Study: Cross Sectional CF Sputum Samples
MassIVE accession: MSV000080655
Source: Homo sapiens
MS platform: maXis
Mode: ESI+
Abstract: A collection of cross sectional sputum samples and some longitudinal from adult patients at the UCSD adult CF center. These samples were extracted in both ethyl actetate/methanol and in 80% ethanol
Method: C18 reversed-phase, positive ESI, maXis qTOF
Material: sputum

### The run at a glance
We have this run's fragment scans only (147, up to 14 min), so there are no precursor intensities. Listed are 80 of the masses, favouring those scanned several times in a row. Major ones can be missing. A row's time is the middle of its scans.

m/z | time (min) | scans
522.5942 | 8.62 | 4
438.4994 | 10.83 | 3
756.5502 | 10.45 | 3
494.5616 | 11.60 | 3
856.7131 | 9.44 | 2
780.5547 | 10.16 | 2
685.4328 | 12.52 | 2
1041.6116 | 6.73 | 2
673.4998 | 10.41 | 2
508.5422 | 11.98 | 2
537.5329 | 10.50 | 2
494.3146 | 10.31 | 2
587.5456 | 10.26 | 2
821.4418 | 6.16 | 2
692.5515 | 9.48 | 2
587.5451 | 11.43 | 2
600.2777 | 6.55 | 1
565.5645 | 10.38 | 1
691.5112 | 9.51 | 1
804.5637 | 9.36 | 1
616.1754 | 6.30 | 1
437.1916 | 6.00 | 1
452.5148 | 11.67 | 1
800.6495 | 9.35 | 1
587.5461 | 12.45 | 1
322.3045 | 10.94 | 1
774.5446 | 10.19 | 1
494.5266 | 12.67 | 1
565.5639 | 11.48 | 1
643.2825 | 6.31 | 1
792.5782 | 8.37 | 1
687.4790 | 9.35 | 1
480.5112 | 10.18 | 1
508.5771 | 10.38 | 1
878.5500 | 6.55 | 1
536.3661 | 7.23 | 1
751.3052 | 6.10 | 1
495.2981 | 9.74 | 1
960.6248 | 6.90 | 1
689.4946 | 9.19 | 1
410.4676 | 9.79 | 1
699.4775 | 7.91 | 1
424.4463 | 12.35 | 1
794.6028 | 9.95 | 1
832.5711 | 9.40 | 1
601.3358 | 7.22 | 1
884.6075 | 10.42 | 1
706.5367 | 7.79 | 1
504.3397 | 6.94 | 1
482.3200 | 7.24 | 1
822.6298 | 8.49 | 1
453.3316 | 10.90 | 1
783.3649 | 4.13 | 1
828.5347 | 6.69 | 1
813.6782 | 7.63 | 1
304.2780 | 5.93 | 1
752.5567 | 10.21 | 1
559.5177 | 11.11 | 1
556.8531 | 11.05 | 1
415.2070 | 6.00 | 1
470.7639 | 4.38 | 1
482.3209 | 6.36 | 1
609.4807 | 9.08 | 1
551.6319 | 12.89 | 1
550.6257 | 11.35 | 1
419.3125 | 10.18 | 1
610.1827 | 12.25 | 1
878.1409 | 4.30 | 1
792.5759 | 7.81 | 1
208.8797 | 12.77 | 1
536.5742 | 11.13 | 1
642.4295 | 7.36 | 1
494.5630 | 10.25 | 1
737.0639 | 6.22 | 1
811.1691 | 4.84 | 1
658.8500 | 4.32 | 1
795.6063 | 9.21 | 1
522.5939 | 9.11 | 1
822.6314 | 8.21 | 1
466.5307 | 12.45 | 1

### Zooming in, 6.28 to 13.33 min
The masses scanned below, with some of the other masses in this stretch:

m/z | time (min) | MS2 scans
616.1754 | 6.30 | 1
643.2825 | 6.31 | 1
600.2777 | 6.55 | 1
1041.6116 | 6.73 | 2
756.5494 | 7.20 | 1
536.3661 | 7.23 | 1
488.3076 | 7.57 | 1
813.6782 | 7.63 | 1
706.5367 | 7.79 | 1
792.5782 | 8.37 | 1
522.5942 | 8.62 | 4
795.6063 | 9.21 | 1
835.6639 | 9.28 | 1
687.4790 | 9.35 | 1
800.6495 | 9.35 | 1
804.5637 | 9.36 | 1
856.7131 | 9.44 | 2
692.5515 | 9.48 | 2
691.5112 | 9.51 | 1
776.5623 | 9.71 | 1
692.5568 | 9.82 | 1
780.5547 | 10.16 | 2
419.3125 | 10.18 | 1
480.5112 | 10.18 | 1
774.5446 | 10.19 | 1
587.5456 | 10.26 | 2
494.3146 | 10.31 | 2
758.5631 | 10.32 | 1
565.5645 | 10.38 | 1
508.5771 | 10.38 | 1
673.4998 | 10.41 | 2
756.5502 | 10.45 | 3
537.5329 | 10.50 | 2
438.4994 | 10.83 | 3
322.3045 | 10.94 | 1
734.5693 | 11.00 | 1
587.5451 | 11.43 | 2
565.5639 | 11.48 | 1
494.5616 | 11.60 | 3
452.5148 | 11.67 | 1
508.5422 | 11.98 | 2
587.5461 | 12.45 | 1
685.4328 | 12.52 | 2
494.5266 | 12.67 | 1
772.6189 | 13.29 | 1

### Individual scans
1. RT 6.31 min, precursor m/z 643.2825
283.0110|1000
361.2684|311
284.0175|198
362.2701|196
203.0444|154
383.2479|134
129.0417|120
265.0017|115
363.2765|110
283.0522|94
A weak lead: LPI 20:4, C29H49O12P, [M+Na]+. A better scan would help confirm this. Confidence 0.65.
Peak assignments: m/z 203.0444 C6H13NaO4P+; m/z 284.0175 C11H8O9+•

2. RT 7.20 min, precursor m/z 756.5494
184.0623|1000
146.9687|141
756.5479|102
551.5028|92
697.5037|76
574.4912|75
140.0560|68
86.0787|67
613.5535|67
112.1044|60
Best ion formula, uncertain: C42H79NO8P+. A better scan would help confirm this. Much of the strong signal is not assigned to this ion.

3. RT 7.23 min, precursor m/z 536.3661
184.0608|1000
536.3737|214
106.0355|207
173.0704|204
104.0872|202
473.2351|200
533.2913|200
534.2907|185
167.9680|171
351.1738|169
Best ion formula, uncertain: C27H55NO7P+. A better scan would help confirm this. Much of the strong signal is not assigned to this ion.

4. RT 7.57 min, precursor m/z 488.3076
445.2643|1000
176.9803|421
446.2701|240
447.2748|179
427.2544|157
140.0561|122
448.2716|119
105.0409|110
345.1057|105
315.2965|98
Ion formula C23H48NNaO6P+; adduct and structure open. A better scan would help confirm this. Much of the strong signal is not assigned to this ion.

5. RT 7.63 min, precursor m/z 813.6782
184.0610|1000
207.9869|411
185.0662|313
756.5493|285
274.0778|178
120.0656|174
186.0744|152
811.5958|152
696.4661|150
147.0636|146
Best ion formula, uncertain: C47H94N2O6P+. A better scan would help confirm this.

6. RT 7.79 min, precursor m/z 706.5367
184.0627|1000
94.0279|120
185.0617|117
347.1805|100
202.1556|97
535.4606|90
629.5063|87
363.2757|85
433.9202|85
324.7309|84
Best ion formula, uncertain: C38H77NO8P+. A better scan would help confirm this. Much of the strong signal is not assigned to this ion.

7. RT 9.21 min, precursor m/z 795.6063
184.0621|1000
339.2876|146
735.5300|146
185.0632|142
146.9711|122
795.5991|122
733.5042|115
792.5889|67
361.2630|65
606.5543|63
Best ion formula, uncertain: C45H84N2O7P+. This ion alone may not settle the call. Confidence 0.52.
Peak assignments: m/z 146.9711 C3H2NO4P+•; m/z 339.2876 C21H39O3+; m/z 606.5543 C35H77NO4P+; m/z 735.5300 C43H76O7P+ (loss of C2H8N2); m/z 795.5991 C45H84N2O7P+ (precursor)

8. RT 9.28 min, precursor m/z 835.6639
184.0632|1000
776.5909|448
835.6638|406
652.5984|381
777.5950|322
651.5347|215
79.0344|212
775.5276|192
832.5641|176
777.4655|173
Best ion formula, uncertain: C47H93N2NaO6P+. Confidence 0.58.
Peak assignments: m/z 776.5909 C44H84NNaO6P+ (loss of C3H9N)

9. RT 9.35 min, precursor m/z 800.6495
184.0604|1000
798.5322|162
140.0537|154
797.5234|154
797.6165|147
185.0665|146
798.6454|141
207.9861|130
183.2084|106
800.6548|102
Best ion formula, uncertain: C46H91NO7P+. A better scan would help confirm this.

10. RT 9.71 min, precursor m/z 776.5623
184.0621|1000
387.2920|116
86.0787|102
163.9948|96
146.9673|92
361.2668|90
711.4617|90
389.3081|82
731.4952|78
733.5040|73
Best ion formula, uncertain: C45H79NO7P+. A better scan would help confirm this.

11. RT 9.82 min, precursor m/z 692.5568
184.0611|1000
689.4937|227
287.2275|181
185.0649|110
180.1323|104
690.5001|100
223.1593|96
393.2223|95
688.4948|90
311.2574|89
A weak lead: PC O-30:0, C38H78NO7P, [M+H]+. A better scan would help confirm this. Confidence 0.68.
Peak assignments: m/z 311.2574 C19H35O3+

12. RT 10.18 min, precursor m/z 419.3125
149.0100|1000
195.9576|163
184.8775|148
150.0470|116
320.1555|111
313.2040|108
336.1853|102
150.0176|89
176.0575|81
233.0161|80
Best ion formula, uncertain: C26H43O4+. A better scan would help confirm this. Much of the strong signal is not assigned to this ion.

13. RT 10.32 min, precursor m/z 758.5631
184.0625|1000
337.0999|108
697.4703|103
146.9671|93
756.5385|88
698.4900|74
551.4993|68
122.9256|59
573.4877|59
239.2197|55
Best ion formula, uncertain: C42H81NO8P+. A better scan would help confirm this. Much of the strong signal is not assigned to this ion.

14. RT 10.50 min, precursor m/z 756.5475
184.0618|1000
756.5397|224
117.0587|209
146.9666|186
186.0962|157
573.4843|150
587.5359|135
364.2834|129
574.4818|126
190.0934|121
Best ion formula, uncertain: C42H79NO8P+. A better scan would help confirm this.

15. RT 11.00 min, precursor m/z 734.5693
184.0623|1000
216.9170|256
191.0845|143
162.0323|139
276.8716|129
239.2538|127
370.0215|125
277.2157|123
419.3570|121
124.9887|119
Best ion formula, uncertain: C40H81NO8P+. Much of the strong signal is not assigned to this ion.

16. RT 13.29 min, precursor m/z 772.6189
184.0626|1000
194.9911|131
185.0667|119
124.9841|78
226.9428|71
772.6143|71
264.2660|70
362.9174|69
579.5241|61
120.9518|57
Ion formula C44H87NO7P+; adduct and structure open. A better scan would help confirm this. Much of the strong signal is not assigned to this ion.

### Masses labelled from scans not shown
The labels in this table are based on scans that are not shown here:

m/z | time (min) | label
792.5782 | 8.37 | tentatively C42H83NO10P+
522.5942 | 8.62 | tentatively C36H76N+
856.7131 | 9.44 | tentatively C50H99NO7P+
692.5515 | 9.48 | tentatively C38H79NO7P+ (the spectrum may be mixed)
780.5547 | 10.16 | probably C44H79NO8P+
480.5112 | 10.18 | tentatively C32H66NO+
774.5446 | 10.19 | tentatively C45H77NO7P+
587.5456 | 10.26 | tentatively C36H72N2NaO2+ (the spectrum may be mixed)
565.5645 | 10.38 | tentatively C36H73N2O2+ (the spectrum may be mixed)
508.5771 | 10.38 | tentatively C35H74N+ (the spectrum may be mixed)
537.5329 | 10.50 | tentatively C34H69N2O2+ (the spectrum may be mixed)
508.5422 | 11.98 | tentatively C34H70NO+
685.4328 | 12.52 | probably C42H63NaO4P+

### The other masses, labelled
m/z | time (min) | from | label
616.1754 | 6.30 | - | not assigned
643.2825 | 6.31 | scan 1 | tentatively LPI 20:4, C29H49O12P [M+Na]+
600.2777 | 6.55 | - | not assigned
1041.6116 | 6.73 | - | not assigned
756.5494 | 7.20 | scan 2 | tentatively C42H79NO8P+ (the spectrum may be mixed)
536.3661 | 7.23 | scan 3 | tentatively C27H55NO7P+ (the spectrum may be mixed)
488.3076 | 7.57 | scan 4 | probably C23H48NNaO6P+ (the spectrum may be mixed)
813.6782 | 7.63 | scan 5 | tentatively C47H94N2O6P+
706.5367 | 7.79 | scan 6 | tentatively C38H77NO8P+ (the spectrum may be mixed)
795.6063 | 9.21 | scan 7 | tentatively C45H84N2O7P+
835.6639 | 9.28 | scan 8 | tentatively C47H93N2NaO6P+
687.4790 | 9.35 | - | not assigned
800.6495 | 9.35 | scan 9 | tentatively C46H91NO7P+
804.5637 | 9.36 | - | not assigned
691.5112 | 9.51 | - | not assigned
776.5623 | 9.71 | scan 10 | tentatively C45H79NO7P+
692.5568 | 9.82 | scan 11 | tentatively PC O-30:0, C38H78NO7P [M+H]+
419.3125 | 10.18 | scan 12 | tentatively C26H43O4+ (the spectrum may be mixed)
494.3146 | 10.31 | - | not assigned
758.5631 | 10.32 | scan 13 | tentatively C42H81NO8P+ (the spectrum may be mixed)
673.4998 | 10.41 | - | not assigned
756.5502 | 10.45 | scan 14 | tentatively C42H79NO8P+
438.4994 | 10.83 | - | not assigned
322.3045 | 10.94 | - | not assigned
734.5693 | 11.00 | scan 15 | tentatively C40H81NO8P+ (the spectrum may be mixed)
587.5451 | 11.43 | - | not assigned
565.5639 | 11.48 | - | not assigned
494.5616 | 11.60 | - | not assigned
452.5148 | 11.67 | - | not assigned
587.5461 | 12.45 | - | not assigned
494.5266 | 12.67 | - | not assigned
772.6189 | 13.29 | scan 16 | probably C44H87NO7P+ (the spectrum may be mixed)